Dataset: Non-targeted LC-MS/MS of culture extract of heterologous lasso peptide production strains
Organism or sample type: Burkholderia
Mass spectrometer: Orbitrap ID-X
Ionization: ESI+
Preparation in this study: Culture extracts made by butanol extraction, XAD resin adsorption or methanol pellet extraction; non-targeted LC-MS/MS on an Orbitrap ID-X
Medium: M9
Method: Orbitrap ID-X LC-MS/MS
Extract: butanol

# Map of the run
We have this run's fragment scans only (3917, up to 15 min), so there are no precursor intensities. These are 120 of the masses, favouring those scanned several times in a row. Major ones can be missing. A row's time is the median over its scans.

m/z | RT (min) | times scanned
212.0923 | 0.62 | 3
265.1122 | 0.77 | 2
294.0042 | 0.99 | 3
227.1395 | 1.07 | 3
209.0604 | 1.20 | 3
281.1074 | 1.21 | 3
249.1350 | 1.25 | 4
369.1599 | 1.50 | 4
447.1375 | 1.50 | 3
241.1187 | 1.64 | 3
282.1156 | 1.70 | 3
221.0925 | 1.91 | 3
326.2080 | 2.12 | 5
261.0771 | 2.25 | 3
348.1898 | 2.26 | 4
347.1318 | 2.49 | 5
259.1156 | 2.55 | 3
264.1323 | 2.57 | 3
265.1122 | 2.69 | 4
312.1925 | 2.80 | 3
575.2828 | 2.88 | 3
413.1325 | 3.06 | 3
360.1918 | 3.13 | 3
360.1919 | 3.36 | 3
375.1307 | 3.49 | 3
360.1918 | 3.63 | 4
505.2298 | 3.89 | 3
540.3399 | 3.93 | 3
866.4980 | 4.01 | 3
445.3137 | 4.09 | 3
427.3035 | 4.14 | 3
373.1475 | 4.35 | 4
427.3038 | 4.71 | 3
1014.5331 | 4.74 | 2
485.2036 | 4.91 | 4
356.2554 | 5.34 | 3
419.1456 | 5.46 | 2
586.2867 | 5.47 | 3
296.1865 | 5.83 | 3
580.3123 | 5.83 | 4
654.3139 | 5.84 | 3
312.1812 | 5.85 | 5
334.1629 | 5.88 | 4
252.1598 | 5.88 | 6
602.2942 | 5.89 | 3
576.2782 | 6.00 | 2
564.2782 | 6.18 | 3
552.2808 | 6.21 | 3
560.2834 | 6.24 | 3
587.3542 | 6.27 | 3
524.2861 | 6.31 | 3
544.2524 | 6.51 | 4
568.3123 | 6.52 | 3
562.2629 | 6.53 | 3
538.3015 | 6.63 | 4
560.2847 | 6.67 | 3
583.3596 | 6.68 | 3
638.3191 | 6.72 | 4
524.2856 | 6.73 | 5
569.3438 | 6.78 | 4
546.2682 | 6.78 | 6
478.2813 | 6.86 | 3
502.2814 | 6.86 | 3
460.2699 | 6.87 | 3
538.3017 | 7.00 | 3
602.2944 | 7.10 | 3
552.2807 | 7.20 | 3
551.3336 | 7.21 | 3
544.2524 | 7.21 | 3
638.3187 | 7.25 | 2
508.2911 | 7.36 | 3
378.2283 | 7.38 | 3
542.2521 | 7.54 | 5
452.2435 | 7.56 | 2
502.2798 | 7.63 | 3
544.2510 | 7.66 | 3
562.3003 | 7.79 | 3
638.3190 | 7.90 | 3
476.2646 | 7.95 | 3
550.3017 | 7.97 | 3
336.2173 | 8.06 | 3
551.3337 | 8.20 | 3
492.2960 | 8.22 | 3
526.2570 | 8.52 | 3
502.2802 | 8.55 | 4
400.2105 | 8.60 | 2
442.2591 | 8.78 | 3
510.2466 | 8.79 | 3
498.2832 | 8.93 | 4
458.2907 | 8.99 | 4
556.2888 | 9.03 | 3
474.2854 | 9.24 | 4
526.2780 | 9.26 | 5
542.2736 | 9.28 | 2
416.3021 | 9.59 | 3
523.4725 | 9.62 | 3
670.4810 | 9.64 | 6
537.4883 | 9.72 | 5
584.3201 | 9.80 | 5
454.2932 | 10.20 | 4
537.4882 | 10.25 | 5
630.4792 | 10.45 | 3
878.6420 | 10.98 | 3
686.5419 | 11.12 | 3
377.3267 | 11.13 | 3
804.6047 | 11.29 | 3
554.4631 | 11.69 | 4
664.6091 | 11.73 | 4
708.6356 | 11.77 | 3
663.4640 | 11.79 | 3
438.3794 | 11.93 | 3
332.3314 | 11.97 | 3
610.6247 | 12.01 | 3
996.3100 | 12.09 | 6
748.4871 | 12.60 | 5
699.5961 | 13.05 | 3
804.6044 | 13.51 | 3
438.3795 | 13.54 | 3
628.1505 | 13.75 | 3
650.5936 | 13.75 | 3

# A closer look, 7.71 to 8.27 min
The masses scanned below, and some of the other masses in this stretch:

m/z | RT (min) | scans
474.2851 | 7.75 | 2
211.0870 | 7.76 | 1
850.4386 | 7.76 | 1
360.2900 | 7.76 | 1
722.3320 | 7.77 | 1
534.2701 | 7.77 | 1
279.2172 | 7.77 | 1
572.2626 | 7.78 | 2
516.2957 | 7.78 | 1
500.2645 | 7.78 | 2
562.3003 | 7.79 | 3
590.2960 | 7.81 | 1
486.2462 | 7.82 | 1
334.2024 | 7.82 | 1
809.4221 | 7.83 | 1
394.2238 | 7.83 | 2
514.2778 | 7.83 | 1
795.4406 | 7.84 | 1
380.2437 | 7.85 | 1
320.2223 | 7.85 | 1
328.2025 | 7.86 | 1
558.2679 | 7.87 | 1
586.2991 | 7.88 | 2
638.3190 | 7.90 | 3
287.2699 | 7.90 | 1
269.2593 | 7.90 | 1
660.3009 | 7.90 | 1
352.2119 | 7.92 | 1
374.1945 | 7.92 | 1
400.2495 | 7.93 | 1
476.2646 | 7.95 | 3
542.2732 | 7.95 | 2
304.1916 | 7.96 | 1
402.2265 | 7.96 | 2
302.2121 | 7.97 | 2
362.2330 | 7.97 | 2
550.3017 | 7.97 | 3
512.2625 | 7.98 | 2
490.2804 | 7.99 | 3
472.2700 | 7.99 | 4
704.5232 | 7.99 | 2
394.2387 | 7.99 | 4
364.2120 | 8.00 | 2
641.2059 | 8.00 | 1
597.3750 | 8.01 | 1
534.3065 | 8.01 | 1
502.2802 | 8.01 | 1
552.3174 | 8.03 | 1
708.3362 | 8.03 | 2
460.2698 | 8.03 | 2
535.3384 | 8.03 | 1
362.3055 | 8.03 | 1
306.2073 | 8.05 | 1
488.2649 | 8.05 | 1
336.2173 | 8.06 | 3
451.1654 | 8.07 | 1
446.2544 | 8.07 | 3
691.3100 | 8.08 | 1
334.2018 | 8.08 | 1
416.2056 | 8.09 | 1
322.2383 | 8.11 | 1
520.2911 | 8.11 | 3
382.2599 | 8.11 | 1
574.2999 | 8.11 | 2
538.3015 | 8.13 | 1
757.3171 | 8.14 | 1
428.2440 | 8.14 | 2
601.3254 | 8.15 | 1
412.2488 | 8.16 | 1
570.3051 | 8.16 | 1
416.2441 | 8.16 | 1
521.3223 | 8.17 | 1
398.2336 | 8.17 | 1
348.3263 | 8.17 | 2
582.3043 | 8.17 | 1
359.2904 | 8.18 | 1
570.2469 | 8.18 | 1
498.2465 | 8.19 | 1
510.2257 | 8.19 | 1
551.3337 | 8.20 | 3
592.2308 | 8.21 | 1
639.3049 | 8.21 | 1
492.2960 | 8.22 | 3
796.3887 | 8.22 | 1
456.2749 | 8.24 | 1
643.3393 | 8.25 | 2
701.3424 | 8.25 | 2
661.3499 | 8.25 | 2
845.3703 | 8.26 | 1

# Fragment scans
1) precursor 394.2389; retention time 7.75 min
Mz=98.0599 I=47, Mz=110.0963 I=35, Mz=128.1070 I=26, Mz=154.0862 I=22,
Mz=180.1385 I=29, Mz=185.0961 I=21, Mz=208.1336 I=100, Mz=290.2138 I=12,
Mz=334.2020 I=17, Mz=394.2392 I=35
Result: The ion is best explained as C25H32NO3+.
Assigned peaks:
  m/z 98.0599 C5H8NO+
  m/z 110.0963 C7H12N+
  m/z 128.1070 C7H14NO+
  m/z 154.0862 C8H12NO2+
  m/z 180.1385 C11H18NO+
  m/z 185.0961 C13H13O+
  m/z 208.1336 C12H18NO2+ (C13H14O lost)
  m/z 394.2392 C25H32NO3+ precursor

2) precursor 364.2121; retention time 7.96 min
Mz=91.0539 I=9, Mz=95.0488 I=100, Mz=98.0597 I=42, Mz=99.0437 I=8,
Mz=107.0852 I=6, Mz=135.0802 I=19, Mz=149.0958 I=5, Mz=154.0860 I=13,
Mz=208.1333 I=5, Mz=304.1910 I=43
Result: Composition C20H30NO5+; not identified further. Estimated probability 1.00.
Assigned peaks:
  m/z 91.0539 C7H7+
  m/z 95.0488 C6H7O+
  m/z 98.0597 C5H8NO+
  m/z 99.0437 C5H7O2+
  m/z 107.0852 C8H11+
  m/z 135.0802 C9H11O+
  m/z 149.0958 C10H13O+
  m/z 154.0860 C8H12NO2+
  m/z 208.1333 C12H18NO2+ (C8H12O3 lost)
  m/z 304.1910 C18H26NO3+ (C2H4O2 lost)

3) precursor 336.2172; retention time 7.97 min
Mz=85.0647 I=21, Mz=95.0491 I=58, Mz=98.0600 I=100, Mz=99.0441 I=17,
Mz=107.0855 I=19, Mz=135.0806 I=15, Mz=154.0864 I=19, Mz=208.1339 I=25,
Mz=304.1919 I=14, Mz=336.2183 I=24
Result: Composition C19H30NO4+; not identified further. Estimated probability 0.98.
Assigned peaks:
  m/z 85.0647 C5H9O+
  m/z 95.0491 C6H7O+
  m/z 98.0600 C5H8NO+
  m/z 99.0441 C5H7O2+
  m/z 107.0855 C8H11+
  m/z 135.0806 C9H11O+
  m/z 154.0864 C8H12NO2+ (C11H18O2 lost)
  m/z 208.1339 C12H18NO2+ (C7H12O2 lost)
  m/z 304.1919 C18H26NO3+ (CH4O lost)
  m/z 336.2183 C19H30NO4+ precursor

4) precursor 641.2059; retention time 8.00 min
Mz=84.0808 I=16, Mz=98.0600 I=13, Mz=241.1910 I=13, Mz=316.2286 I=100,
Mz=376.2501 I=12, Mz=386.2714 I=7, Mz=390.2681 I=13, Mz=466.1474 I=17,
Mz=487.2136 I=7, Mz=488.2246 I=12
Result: Small ions: 98.0600 C5H8NO+, 84.0808 C5H10N+. Often a marker: 84.0808 (lysine or pipecolate immonium); isomers are possible. No confident formula. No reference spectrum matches.

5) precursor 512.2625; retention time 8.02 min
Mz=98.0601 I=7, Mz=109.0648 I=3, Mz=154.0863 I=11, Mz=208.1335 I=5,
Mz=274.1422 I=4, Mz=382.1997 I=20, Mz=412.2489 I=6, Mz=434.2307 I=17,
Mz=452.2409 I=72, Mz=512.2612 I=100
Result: C27H39NNaO7+; most likely C27H39NO7 as [M+Na]+. No structure assigned. Estimated probability 0.98.
Structure candidates for C27H39NO7 [M+Na]+, most likely first:
  C=C1CC2(CO2)C(O)C(C=CC(C)=CCC2OC(C)C(NC(=O)C=CC(C)OC(C)=O)CC2C)O1, p=0.21
  CC(=O)OC(C)C=CC(=O)NC1CCC(CC=C(C)C=CC2OC3(CC3)CC3(CO3)C2O)OC1C, p=0.04
  CC(=O)OC(C)C=CC(=O)NC1CC(C)C(C(O)C=C(C)C=CC2CC3(C=C(C)O2)CO3)OC1C (in silico), p=0.03
  CC(=O)OC(C)C=CC(=O)NC1CC(C)C(CC=C(C)C=CC2CC3(CO3)CC3(CO3)O2)OC1C (in silico), p=0.03
  other, p=0.69
Assigned peaks:
  m/z 98.0601 C5H8NO+
  m/z 109.0648 C7H9O+
  m/z 154.0863 C8H12NO2+
  m/z 208.1335 C12H18NO2+
  m/z 274.1422 C14H21NNaO3+
  m/z 412.2489 C25H34NO4+ (C2H5NaO3 lost)
  m/z 452.2409 C25H35NNaO5+ (C2H4O2 lost)
  m/z 512.2612 C27H39NNaO7+ precursor

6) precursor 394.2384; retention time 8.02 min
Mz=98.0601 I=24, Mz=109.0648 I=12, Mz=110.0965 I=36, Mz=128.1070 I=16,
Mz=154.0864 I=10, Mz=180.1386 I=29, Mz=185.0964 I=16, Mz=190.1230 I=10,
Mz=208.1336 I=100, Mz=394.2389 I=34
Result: Best ion formula, uncertain: C25H32NO3+. This ion alone may not settle the call. Estimated probability 0.51.
Assigned peaks:
  m/z 98.0601 C5H8NO+
  m/z 109.0648 C7H9O+
  m/z 110.0965 C7H12N+
  m/z 128.1070 C7H14NO+
  m/z 154.0864 C8H12NO2+
  m/z 180.1386 C11H18NO+
  m/z 185.0964 C13H13O+
  m/z 190.1230 C12H16NO+
  m/z 208.1336 C12H18NO2+ (C13H14O lost)
  m/z 394.2389 C25H32NO3+ precursor

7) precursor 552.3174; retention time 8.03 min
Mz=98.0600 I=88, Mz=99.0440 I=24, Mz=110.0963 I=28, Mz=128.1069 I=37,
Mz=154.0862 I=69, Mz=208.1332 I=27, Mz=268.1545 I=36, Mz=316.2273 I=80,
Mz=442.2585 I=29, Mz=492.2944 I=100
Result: [M+H]+ of C29H45NO9; a weak lead is COC(=O)CC1CC(C)(O)C(O)C(C=CC(C)=CCC2OC(C)C(NC(=O)C=CC(C)OC(C)=O)CC2C)O1 or something close to it. Estimated probability 0.51.
Assigned peaks:
  m/z 98.0600 C5H8NO+
  m/z 99.0440 C5H7O2+
  m/z 110.0963 C7H12N+
  m/z 128.1069 C7H14NO+
  m/z 154.0862 C8H12NO2+
  m/z 208.1332 C12H18NO2+
  m/z 268.1545 C14H22NO4+
  m/z 316.2273 C20H30NO2+
  m/z 442.2585 C26H36NO5+
  m/z 492.2944 C27H42NO7+ (C2H4O2 lost)

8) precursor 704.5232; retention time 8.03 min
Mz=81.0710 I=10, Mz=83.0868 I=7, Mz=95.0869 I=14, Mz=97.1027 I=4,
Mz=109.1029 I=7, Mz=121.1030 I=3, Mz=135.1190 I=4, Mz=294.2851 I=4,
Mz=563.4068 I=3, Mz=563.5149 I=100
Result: Composition C38H75NO8P+; not identified further. Estimated probability 0.91.
Assigned peaks:
  m/z 563.5149 C33H72O4P+ (C5H3NO4 lost)

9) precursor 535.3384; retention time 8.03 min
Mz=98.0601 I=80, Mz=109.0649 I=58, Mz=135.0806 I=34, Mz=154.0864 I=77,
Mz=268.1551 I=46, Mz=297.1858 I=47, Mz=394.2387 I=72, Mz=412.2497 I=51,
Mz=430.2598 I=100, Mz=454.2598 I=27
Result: C29H47N2O7+; most likely C29H46N2O7 as [M+H]+. No structure assigned. Estimated probability 0.78.
Assigned peaks:
  m/z 98.0601 C5H8NO+
  m/z 109.0649 C7H9O+
  m/z 135.0806 C9H11O+
  m/z 154.0864 C8H12NO2+
  m/z 268.1551 C14H22NO4+
  m/z 297.1858 C20H25O2+
  m/z 430.2598 C25H36NO5+ (C4H11NO2 lost)
  m/z 454.2598 C27H36NO5+

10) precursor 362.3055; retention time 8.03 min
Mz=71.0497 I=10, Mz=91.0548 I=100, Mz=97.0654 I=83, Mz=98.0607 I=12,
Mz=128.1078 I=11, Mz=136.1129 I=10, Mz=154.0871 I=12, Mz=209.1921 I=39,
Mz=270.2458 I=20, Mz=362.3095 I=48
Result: Composition C23H40NO2+; not identified further. Estimated probability 1.00.
Assigned peaks:
  m/z 71.0497 C4H7O+
  m/z 91.0548 C7H7+
  m/z 97.0654 C6H9O+
  m/z 98.0607 C5H8NO+
  m/z 128.1078 C7H14NO+
  m/z 136.1129 C9H14N+
  m/z 154.0871 C8H12NO2+
  m/z 362.3095 C23H40NO2+ precursor

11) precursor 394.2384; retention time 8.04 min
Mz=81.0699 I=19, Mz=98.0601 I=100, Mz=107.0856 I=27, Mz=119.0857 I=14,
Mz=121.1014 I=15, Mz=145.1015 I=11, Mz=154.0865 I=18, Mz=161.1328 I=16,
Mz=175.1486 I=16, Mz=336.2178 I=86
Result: Small ions: 161.1328 C12H17+, 154.0865 C8H12NO2+, 145.1015 C11H13+, 121.1014 C9H13+, 119.0857 C9H11+, 107.0856 C8H11+, 98.0601 C5H8NO+, 81.0699 C6H9+. No confident formula. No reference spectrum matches.

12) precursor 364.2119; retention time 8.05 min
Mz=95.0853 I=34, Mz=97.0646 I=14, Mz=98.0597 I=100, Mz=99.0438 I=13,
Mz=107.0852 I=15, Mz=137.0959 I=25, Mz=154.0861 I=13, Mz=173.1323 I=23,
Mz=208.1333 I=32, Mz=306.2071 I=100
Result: Best ion formula, uncertain: C20H30NO5+. Estimated probability 0.89.
Assigned peaks:
  m/z 95.0853 C7H11+
  m/z 97.0646 C6H9O+
  m/z 98.0597 C5H8NO+
  m/z 99.0438 C5H7O2+
  m/z 107.0852 C8H11+
  m/z 137.0959 C9H13O+
  m/z 154.0861 C8H12NO2+
  m/z 173.1323 C13H17+ (C7H13NO5 lost)
  m/z 208.1333 C12H18NO2+ (C8H12O3 lost)
  m/z 306.2071 C18H28NO3+ (C2H2O2 lost)

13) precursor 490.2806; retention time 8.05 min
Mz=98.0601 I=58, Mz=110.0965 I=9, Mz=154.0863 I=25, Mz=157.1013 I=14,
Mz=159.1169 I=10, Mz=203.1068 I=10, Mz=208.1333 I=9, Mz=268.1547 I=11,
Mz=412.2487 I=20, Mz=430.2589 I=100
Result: Composition C27H40NO7+; not identified further. Estimated probability 1.00.
Assigned peaks:
  m/z 98.0601 C5H8NO+
  m/z 110.0965 C7H12N+
  m/z 154.0863 C8H12NO2+
  m/z 157.1013 C12H13+
  m/z 159.1169 C12H15+
  m/z 203.1068 C13H15O2+
  m/z 208.1333 C12H18NO2+
  m/z 268.1547 C14H22NO4+
  m/z 412.2487 C25H34NO4+ (C2H6O3 lost)
  m/z 430.2589 C25H36NO5+ (C2H4O2 lost)

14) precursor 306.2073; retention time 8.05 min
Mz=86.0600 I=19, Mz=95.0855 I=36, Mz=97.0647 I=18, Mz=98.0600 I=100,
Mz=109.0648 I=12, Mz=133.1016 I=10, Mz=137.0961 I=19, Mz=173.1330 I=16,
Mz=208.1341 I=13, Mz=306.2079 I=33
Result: Best ion formula, uncertain: C18H28NO3+. Estimated probability 0.85.
Assigned peaks:
  m/z 86.0600 C4H8NO+
  m/z 95.0855 C7H11+
  m/z 97.0647 C6H9O+
  m/z 98.0600 C5H8NO+
  m/z 109.0648 C7H9O+ (C11H19NO2 lost)
  m/z 133.1016 C10H13+ (C8H15NO3 lost)
  m/z 137.0961 C9H13O+ (C9H15NO2 lost)
  m/z 173.1330 C13H17+ (C5H11NO3 lost)
  m/z 208.1341 C12H18NO2+ (C6H10O lost)
  m/z 306.2079 C18H28NO3+ precursor

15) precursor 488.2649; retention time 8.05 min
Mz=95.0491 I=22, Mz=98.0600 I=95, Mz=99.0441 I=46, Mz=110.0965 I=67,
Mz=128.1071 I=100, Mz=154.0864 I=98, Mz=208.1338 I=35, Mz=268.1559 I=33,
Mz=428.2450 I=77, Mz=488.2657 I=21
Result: Composition C27H38NO7+; not identified further. Estimated probability 1.00.
Structure candidates, most likely first:
  CC(=O)OC(C)C=CC(=O)NC1CC(C)C(CC=C(C)C=CC2OC(C)(O)C(O)C3(CO3)C2O)OC1C as [M+H-2H2O]+, p=0.06
  CC(=O)OC(C)C=CC(=O)NC1CC(C)C(CC=C(C)C=CC2OC(C)(O)CC3(CO3)C2=O)OC1C as [M+H-H2O]+ (in silico), p=0.05
  other, p=0.89
Assigned peaks:
  m/z 95.0491 C6H7O+
  m/z 98.0600 C5H8NO+
  m/z 99.0441 C5H7O2+
  m/z 110.0965 C7H12N+
  m/z 128.1071 C7H14NO+
  m/z 154.0864 C8H12NO2+
  m/z 208.1338 C12H18NO2+
  m/z 428.2450 C25H34NO5+ (C2H4O2 lost)
  m/z 488.2657 C27H38NO7+ precursor

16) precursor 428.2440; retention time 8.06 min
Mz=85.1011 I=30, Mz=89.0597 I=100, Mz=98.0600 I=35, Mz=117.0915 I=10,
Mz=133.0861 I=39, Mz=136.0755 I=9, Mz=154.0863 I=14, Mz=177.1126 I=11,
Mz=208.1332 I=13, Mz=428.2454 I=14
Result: Composition C25H34NO5+; not identified further. This ion alone may not settle the call. Estimated probability 0.96.
Assigned peaks:
  m/z 85.1011 C6H13+
  m/z 98.0600 C5H8NO+
  m/z 117.0915 C6H13O2+
  m/z 136.0755 C8H10NO+
  m/z 154.0863 C8H12NO2+
  m/z 208.1332 C12H18NO2+
  m/z 428.2454 C25H34NO5+ precursor

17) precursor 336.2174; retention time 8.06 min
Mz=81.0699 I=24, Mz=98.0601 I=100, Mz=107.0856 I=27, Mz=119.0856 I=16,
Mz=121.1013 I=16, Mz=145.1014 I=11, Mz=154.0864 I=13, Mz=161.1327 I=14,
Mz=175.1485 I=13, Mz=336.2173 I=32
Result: Composition C19H30NO4+; not identified further. Estimated probability 0.98.
Assigned peaks:
  m/z 81.0699 C6H9+
  m/z 98.0601 C5H8NO+
  m/z 107.0856 C8H11+
  m/z 119.0856 C9H11+
  m/z 121.1013 C9H13+
  m/z 145.1014 C11H13+ (C8H17NO4 lost)
  m/z 154.0864 C8H12NO2+ (C11H18O2 lost)
  m/z 161.1327 C12H17+ (C7H13NO4 lost)
  m/z 175.1485 C13H19+ (C6H11NO4 lost)
  m/z 336.2173 C19H30NO4+ precursor

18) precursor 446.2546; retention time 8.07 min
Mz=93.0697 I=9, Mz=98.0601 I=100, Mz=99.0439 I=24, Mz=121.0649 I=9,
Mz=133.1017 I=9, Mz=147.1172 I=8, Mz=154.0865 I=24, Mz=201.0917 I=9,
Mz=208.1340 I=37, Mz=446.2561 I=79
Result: Composition C25H36NO6+; not identified further. May be an in-source fragment. Estimated probability 1.00.
Assigned peaks:
  m/z 93.0697 C7H9+
  m/z 98.0601 C5H8NO+
  m/z 99.0439 C5H7O2+
  m/z 121.0649 C8H9O+
  m/z 133.1017 C10H13+
  m/z 147.1172 C11H15+
  m/z 154.0865 C8H12NO2+
  m/z 201.0917 C13H13O2+
  m/z 208.1340 C12H18NO2+
  m/z 446.2561 C25H36NO6+ precursor

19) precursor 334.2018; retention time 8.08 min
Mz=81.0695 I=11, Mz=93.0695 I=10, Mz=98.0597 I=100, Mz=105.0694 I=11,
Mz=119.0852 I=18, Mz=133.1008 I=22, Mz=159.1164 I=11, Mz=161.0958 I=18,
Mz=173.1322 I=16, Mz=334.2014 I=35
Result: Composition C19H28NO4+; not identified further. Estimated probability 1.00.
Assigned peaks:
  m/z 81.0695 C6H9+
  m/z 93.0695 C7H9+
  m/z 98.0597 C5H8NO+
  m/z 105.0694 C8H9+
  m/z 119.0852 C9H11+
  m/z 133.1008 C10H13+
  m/z 159.1164 C12H15+ (C7H13NO4 lost)
  m/z 161.0958 C11H13O+ (C8H15NO3 lost)
  m/z 173.1322 C13H17+ (C6H11NO4 lost)
  m/z 334.2014 C19H28NO4+ precursor

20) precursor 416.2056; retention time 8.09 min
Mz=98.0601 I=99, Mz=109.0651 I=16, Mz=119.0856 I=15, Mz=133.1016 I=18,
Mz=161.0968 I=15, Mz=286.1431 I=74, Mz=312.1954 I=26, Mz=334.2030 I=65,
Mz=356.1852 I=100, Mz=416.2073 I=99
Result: Small ions: 133.1016 C10H13+, 119.0856 C9H11+, 109.0651 C7H9O+, 98.0601 C5H8NO+. No confident formula. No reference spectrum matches.

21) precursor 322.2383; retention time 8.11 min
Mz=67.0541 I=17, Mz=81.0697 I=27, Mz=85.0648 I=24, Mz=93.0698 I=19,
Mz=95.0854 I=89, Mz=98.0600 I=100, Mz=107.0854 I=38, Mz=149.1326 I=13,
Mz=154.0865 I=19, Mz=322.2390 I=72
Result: C19H32NO3+; most likely C19H31NO3 as [M+H]+. No structure assigned. Estimated probability 0.83.
Assigned peaks:
  m/z 67.0541 C5H7+
  m/z 81.0697 C6H9+
  m/z 85.0648 C5H9O+
  m/z 93.0698 C7H9+
  m/z 95.0854 C7H11+
  m/z 98.0600 C5H8NO+
  m/z 107.0854 C8H11+
  m/z 149.1326 C11H17+ (C8H15NO3 lost)
  m/z 154.0865 C8H12NO2+ (C11H20O lost)
  m/z 322.2390 C19H32NO3+ precursor

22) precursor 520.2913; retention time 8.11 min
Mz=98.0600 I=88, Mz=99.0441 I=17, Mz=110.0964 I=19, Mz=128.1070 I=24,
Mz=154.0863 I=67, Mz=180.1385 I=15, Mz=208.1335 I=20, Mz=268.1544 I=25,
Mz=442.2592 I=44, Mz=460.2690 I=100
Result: C28H42NO8+; most likely C28H41NO8 as [M+H]+. No structure assigned. Estimated probability 0.87.
Structure candidates, most likely first:
  Thailanstatin D, CC(=O)OC(C)C=CC(=O)NC1CC(C)C(CC=C(C)C=CC2CC3(CO3)CC(CC(=O)O)O2)OC1C as [M+H]+, p=0.20
  CC(=O)OC(C)C=CC(=O)NC1CC(C)C(CC=C(C)C=CC2OC(CC(=O)O)CC(CO)C2O)OC1C as [M+H-H2O]+, p=0.04
  CC(=O)OC(C)C=CC(=O)NC1CC(C)C(CC=C(C)C=CC2OC(CC=O)CC3(CO3)C2O)OC1C as [M+H]+, p=0.04
  other, p=0.72
Assigned peaks:
  m/z 98.0600 C5H8NO+
  m/z 99.0441 C5H7O2+
  m/z 110.0964 C7H12N+
  m/z 128.1070 C7H14NO+
  m/z 154.0863 C8H12NO2+
  m/z 180.1385 C11H18NO+
  m/z 208.1335 C12H18NO2+
  m/z 268.1544 C14H22NO4+
  m/z 442.2592 C26H36NO5+ (C2H6O3 lost)
  m/z 460.2690 C26H38NO6+ (C2H4O2 lost)

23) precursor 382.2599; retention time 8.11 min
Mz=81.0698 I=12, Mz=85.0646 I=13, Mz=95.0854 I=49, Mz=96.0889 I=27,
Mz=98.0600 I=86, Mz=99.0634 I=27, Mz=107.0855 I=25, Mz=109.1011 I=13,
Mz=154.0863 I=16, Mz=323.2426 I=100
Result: Best ion formula, uncertain: C21H36NO5+. Estimated probability 0.57.
Assigned peaks:
  m/z 81.0698 C6H9+
  m/z 85.0646 C5H9O+
  m/z 95.0854 C7H11+
  m/z 107.0855 C8H11+
  m/z 109.1011 C8H13+
  m/z 154.0863 C8H12NO2+

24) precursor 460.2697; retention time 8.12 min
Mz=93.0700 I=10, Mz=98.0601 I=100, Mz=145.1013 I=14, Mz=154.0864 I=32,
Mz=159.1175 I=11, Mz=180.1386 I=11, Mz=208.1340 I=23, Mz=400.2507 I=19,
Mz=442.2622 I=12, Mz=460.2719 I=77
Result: Composition C26H38NO6+; not identified further. Estimated probability 1.00.
Assigned peaks:
  m/z 93.0700 C7H9+
  m/z 98.0601 C5H8NO+
  m/z 145.1013 C11H13+
  m/z 154.0864 C8H12NO2+
  m/z 159.1175 C12H15+
  m/z 180.1386 C11H18NO+
  m/z 208.1340 C12H18NO2+
  m/z 460.2719 C26H38NO6+ precursor

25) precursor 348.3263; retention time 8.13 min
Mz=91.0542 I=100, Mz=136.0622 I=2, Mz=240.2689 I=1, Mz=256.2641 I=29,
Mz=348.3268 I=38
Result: C23H42NO+; most likely C23H42NO as [M]+. No structure assigned. Estimated probability 0.90. Class: Benzene and substituted derivatives.
Structure candidates for C23H42NO [M]+, most likely first:
  CCCCCCCCCCCCC(O)C[N+](C)(C)Cc1ccccc1 (in silico), p=0.16
  other, p=0.84
Assigned peaks:
  m/z 91.0542 C7H7+
  m/z 256.2641 C16H34NO+ (C7H8 lost)
  m/z 348.3268 C23H42NO+ precursor

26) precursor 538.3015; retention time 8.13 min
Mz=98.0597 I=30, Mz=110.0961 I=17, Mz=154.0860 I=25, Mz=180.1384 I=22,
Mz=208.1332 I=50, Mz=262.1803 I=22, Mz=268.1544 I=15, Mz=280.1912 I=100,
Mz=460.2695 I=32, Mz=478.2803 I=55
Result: Composition C28H44NO9+; not identified further. Estimated probability 1.00.
Assigned peaks:
  m/z 98.0597 C5H8NO+
  m/z 110.0961 C7H12N+
  m/z 154.0860 C8H12NO2+
  m/z 180.1384 C11H18NO+
  m/z 208.1332 C12H18NO2+
  m/z 262.1803 C16H24NO2+
  m/z 268.1544 C14H22NO4+
  m/z 280.1912 C16H26NO3+
  m/z 460.2695 C26H38NO6+ (C2H6O3 lost)
  m/z 478.2803 C26H40NO7+ (C2H4O2 lost)

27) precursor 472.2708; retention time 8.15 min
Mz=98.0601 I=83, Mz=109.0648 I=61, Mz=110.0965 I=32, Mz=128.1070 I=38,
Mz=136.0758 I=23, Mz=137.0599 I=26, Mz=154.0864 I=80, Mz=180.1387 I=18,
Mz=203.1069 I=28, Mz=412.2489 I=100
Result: Composition C27H38NO6+; not identified further. Estimated probability 1.00.
Assigned peaks:
  m/z 98.0601 C5H8NO+
  m/z 109.0648 C7H9O+
  m/z 110.0965 C7H12N+
  m/z 128.1070 C7H14NO+
  m/z 136.0758 C8H10NO+
  m/z 137.0599 C8H9O2+
  m/z 154.0864 C8H12NO2+
  m/z 180.1387 C11H18NO+
  m/z 203.1069 C13H15O2+
  m/z 412.2489 C25H34NO4+ (C2H4O2 lost)

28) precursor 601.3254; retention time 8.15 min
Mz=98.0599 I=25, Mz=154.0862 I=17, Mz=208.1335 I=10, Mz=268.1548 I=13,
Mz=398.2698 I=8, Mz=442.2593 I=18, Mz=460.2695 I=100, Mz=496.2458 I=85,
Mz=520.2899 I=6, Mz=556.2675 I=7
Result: Small ions: 154.0862 C8H12NO2+, 98.0599 C5H8NO+. Formula candidates: C29H50N2O9P+, score 0.10. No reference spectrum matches.

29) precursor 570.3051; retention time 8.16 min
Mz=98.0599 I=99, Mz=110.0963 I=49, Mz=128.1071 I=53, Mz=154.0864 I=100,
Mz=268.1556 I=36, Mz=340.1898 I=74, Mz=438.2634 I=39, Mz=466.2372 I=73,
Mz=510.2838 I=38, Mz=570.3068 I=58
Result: Best ion formula, uncertain: C30H45NNaO8+. Estimated probability 0.64.
Structure candidates for C30H45NO8 [M+Na]+, most likely first:
  CC(=O)OC(C)C=CC(=O)NC1CC(C)C(CC=C(C)C=CC2OC(C(C)C(=O)O)CC3(CC3)C2O)OC1C, p=0.19
  CCC(=O)CC1CC2(CO2)C(O)C(C=CC(C)=CCC2OC(C)C(NC(=O)C=CC(C)OC(C)=O)CC2C)O1, p=0.19
  C=CCOC1(C)CC2(CO2)C(O)C(C=CC(C)=CCC2OC(C)C(NC(=O)C=CC(C)OC(C)=O)CC2C)O1, p=0.09
  C=C1CC(C)(OC)OC(C=CC(C)=CCC2OC(C)C(NC(=O)C=CC(C)OC(C)=O)CC2C)C1OC(C)=O, p=0.06
  COC(=O)CC1CC2(CO2)C(C)C(C=CC(C)=CCC2OC(C)C(NC(=O)C=CC(C)OC(C)=O)CC2C)O1, p=0.05
  other, p=0.42
Assigned peaks:
  m/z 98.0599 C5H8NO+
  m/z 110.0963 C7H12N+
  m/z 128.1071 C7H14NO+
  m/z 154.0864 C8H12NO2+
  m/z 340.1898 C21H26NO3+
  m/z 570.3068 C30H45NNaO8+ precursor

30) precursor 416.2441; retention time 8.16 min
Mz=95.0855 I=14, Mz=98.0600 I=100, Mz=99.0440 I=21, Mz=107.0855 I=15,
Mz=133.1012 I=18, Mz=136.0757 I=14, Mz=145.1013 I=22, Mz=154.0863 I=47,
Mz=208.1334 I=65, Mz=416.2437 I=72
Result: Best ion formula, uncertain: C24H34NO5+. Estimated probability 0.80.
Assigned peaks:
  m/z 95.0855 C7H11+
  m/z 98.0600 C5H8NO+
  m/z 99.0440 C5H7O2+
  m/z 107.0855 C8H11+
  m/z 133.1012 C10H13+
  m/z 136.0757 C8H10NO+
  m/z 145.1013 C11H13+
  m/z 154.0863 C8H12NO2+
  m/z 208.1334 C12H18NO2+
  m/z 416.2437 C24H34NO5+ precursor

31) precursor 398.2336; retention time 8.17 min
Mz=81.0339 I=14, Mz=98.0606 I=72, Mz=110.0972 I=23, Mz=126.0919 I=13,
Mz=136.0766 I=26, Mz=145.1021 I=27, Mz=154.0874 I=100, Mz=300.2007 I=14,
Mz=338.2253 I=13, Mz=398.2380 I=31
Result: Best ion formula, uncertain: C24H32NO4+. This ion alone may not settle the call. Estimated probability 0.77.
Assigned peaks:
  m/z 81.0339 C5H5O+
  m/z 98.0606 C5H8NO+
  m/z 110.0972 C7H12N+
  m/z 126.0919 C7H12NO+
  m/z 136.0766 C8H10NO+
  m/z 145.1021 C11H13+
  m/z 338.2253 C23H30O2+•

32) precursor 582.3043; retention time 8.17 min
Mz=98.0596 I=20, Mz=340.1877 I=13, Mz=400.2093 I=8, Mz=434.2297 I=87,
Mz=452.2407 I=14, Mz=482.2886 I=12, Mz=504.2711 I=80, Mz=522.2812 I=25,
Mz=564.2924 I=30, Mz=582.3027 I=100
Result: Best ion formula, uncertain: C31H45NNaO8+. Estimated probability 0.81.
Assigned peaks:
  m/z 98.0596 C5H8NO+
  m/z 340.1877 C19H27NNaO3+
  m/z 400.2093 C21H31NNaO5+ (C10H14O3 lost)
  m/z 434.2297 C25H33NNaO4+ (C6H12O4 lost)
  m/z 452.2407 C25H35NNaO5+ (C6H10O3 lost)
  m/z 504.2711 C29H39NNaO5+ (C2H6O3 lost)
  m/z 522.2812 C29H41NNaO6+ (C2H4O2 lost)
  m/z 564.2924 C31H43NNaO7+ (H2O lost)
  m/z 582.3027 C31H45NNaO8+ precursor

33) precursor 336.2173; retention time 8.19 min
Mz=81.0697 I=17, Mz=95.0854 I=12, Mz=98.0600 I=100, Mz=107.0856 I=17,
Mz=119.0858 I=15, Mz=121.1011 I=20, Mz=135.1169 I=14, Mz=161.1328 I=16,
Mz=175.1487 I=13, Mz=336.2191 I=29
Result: Composition C19H30NO4+; not identified further. Estimated probability 0.98.
Assigned peaks:
  m/z 81.0697 C6H9+
  m/z 95.0854 C7H11+
  m/z 98.0600 C5H8NO+
  m/z 107.0856 C8H11+
  m/z 119.0858 C9H11+
  m/z 121.1011 C9H13+
  m/z 135.1169 C10H15+
  m/z 161.1328 C12H17+ (C7H13NO4 lost)
  m/z 175.1487 C13H19+ (C6H11NO4 lost)
  m/z 336.2191 C19H30NO4+ precursor

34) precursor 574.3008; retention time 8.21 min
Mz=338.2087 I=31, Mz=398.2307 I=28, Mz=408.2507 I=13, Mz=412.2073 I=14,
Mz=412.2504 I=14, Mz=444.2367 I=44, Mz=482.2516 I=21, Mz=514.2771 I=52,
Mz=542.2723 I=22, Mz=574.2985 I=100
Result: Appears at about the same time as scan 7, and the two masses fit one molecule, C29H45NO9, as [M+H]+ there and [M+Na]+ here. The ion is then C29H45NNaO9+.
Assigned peaks:
  m/z 338.2087 C20H29NNaO2+
  m/z 408.2507 C24H35NNaO3+ (C5H10O6 lost)
  m/z 514.2771 C27H41NNaO7+ (C2H4O2 lost)
  m/z 542.2723 C28H41NNaO8+ (CH4O lost)
  m/z 574.2985 C29H45NNaO9+ precursor

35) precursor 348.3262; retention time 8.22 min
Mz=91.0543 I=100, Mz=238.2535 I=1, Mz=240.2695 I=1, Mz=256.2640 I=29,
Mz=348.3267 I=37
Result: C23H42NO+; most likely C23H42NO as [M]+. No structure assigned. Estimated probability 0.90.
Structure candidates for C23H42NO [M]+, most likely first:
  CCCCCCCCCCCCC(O)C[N+](C)(C)Cc1ccccc1 (in silico), p=0.16
  other, p=0.84
Assigned peaks:
  m/z 91.0543 C7H7+
  m/z 256.2640 C16H34NO+ (C7H8 lost)
  m/z 348.3267 C23H42NO+ precursor

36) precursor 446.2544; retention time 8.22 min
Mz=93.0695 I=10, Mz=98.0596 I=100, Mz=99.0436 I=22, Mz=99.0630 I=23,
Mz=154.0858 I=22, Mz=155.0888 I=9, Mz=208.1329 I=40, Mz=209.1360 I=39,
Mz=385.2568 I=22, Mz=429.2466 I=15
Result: Best ion formula, uncertain: C25H36NO6+. Estimated probability 0.53.
Assigned peaks:
  m/z 93.0695 C7H9+
  m/z 98.0596 C5H8NO+
  m/z 99.0436 C5H7O2+
  m/z 154.0858 C8H12NO2+
  m/z 208.1329 C12H18NO2+

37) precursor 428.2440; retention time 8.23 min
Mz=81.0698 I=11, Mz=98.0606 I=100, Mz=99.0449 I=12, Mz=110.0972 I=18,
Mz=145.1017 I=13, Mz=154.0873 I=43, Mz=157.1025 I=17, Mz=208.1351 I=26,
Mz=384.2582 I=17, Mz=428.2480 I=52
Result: Small ions: 145.1017 C11H13+, 98.0606 C5H8NO+, 81.0698 C6H9+. No confident formula. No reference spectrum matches.

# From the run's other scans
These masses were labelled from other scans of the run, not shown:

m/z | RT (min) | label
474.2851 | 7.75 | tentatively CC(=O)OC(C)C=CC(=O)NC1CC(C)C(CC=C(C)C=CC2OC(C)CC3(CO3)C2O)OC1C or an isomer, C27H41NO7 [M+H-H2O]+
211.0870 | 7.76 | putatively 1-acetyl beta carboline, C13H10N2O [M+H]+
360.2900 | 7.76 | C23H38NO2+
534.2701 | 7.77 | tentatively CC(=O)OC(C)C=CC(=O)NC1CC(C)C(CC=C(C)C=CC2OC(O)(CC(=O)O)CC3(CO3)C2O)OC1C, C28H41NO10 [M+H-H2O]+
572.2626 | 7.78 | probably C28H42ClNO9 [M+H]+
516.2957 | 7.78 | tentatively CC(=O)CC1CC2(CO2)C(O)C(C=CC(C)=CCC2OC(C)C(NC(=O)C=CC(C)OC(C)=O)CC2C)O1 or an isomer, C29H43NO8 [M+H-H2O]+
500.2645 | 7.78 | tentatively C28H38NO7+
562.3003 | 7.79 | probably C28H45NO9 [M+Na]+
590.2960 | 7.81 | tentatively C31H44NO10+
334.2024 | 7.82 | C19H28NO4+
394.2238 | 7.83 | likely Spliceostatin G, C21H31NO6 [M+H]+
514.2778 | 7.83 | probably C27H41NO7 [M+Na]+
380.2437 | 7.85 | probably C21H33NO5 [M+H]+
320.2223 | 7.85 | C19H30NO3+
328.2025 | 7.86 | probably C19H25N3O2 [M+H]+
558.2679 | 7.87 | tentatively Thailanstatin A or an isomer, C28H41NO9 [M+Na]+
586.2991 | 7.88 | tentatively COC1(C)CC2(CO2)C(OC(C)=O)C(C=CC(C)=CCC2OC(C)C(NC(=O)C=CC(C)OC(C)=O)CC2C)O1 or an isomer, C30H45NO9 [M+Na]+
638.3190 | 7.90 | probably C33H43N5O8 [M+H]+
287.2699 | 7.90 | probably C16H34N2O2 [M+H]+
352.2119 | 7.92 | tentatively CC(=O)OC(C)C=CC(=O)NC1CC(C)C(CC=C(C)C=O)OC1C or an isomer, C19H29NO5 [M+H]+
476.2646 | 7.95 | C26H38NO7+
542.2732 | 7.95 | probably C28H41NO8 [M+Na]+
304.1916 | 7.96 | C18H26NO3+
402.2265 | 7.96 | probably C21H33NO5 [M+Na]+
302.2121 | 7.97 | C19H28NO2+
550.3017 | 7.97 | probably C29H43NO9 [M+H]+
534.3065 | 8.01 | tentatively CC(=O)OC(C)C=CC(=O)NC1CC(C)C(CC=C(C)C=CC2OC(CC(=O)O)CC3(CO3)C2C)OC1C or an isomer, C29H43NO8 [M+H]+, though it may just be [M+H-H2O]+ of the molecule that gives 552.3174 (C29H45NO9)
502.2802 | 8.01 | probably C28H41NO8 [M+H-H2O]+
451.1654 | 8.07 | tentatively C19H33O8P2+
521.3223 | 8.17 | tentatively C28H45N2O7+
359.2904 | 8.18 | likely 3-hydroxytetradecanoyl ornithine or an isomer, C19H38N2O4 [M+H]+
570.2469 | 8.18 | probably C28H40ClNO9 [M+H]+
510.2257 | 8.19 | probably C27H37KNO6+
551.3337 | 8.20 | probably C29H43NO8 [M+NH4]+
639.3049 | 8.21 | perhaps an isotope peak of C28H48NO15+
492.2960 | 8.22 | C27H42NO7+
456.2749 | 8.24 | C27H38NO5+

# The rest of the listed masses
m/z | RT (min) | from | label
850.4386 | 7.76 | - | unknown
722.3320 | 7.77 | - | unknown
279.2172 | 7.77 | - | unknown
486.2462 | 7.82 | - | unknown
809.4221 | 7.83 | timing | probably [2M+Na]+ of the molecule that gives 394.2238 (likely Spliceostatin G)
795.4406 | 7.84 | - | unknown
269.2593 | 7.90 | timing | probably [M+H-H2O]+ of the molecule that gives 287.2699 (C16H34N2O2)
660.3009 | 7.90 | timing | probably [M+Na]+ of the molecule that gives 638.3190 (C33H43N5O8)
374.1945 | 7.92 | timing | probably [M+Na]+ of the molecule that gives 352.2119 (tentatively CC(=O)OC(C)C=CC(=O)NC1CC(C)C(CC=C(C)C=O)OC1C or an isomer)
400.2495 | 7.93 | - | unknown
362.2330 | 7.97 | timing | probably [M+H-H2O]+ of the molecule that gives 402.2265 (C21H33NO5)
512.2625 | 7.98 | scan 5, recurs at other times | probably C27H39NO7 [M+Na]+ (perhaps background, or a peak's tail)
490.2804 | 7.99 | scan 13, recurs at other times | C27H40NO7+ (perhaps background, or a peak's tail)
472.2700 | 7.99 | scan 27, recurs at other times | C27H38NO6+ (perhaps background, or a peak's tail)
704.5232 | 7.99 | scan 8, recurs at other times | C38H75NO8P+ (perhaps background, or a peak's tail)
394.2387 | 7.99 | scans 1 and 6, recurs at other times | C25H32NO3+ (perhaps background, or a peak's tail)
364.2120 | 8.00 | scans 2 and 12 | C20H30NO5+
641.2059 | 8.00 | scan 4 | unknown
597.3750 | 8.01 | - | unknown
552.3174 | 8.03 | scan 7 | tentatively COC(=O)CC1CC(C)(O)C(O)C(C=CC(C)=CCC2OC(C)C(NC(=O)C=CC(C)OC(C)=O)CC2C)O1 or an isomer, C29H45NO9 [M+H]+
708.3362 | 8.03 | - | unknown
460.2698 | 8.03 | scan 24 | C26H38NO6+
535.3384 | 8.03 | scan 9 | probably C29H46N2O7 [M+H]+
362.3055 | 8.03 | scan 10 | C23H40NO2+
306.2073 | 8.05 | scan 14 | tentatively C18H28NO3+
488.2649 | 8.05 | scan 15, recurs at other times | C27H38NO7+ (perhaps background, or a peak's tail)
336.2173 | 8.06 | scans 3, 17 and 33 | C19H30NO4+
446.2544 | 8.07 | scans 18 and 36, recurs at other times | C25H36NO6+ (perhaps background, or a peak's tail)
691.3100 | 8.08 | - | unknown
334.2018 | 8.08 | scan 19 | C19H28NO4+
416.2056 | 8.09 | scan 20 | unknown
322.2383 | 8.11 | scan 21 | probably C19H31NO3 [M+H]+
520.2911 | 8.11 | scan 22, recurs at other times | probably C28H41NO8 [M+H]+ (perhaps background, or a peak's tail)
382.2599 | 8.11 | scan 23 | tentatively C21H36NO5+
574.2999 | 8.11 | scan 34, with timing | probably [M+Na]+ of the molecule that gives 552.3174 (C29H45NO9)
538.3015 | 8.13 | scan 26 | C28H44NO9+
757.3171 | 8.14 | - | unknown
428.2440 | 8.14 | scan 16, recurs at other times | probably C25H34NO5+ (perhaps background, or a peak's tail)
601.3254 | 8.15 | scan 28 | unknown
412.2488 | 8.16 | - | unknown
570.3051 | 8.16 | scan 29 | tentatively C30H45NNaO8+
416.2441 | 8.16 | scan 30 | tentatively C24H34NO5+
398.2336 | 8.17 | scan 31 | tentatively C24H32NO4+
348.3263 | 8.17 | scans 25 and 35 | probably C23H42NO [M]+
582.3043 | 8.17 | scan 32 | tentatively C31H45NNaO8+
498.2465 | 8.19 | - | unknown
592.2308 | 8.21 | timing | probably [M+Na]+ of the molecule that gives 570.2469 (C28H40ClNO9)
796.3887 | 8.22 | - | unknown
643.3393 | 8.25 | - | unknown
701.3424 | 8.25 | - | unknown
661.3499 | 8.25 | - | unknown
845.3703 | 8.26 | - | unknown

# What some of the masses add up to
- At 7.83 min, 2 masses probably come from one molecule, likely Spliceostatin G (C21H31NO6): 394.2238 [M+H]+ and 809.4221 [2M+Na]+.
- At 7.90 min, 2 masses probably come from one molecule, C33H43N5O8: 638.3190 [M+H]+ and 660.3009 [M+Na]+.
- At 7.90 min, 2 masses probably come from one molecule, C16H34N2O2: 287.2699 [M+H]+ and 269.2593 [M+H-H2O]+.
- At 7.92 min, 2 masses probably come from one molecule, tentatively CC(=O)OC(C)C=CC(=O)NC1CC(C)C(CC=C(C)C=O)OC1C or an isomer (C19H29NO5): 352.2119 [M+H]+ and 374.1945 [M+Na]+.
- At 7.96 min, 2 masses probably come from one molecule, C21H33NO5: 402.2265 [M+Na]+ and 362.2330 [M+H-H2O]+.
- At 8.03 min, 2 masses probably come from one molecule, tentatively COC(=O)CC1CC(C)(O)C(O)C(C=CC(C)=CCC2OC(C)C(NC(=O)C=CC(C)OC(C)=O)CC2C)O1 or an isomer (C29H45NO9): 552.3174 [M+H]+ and 574.2999 [M+Na]+.
- At 8.18 min, 2 masses probably come from one molecule, C28H40ClNO9: 570.2469 [M+H]+ and 592.2308 [M+Na]+.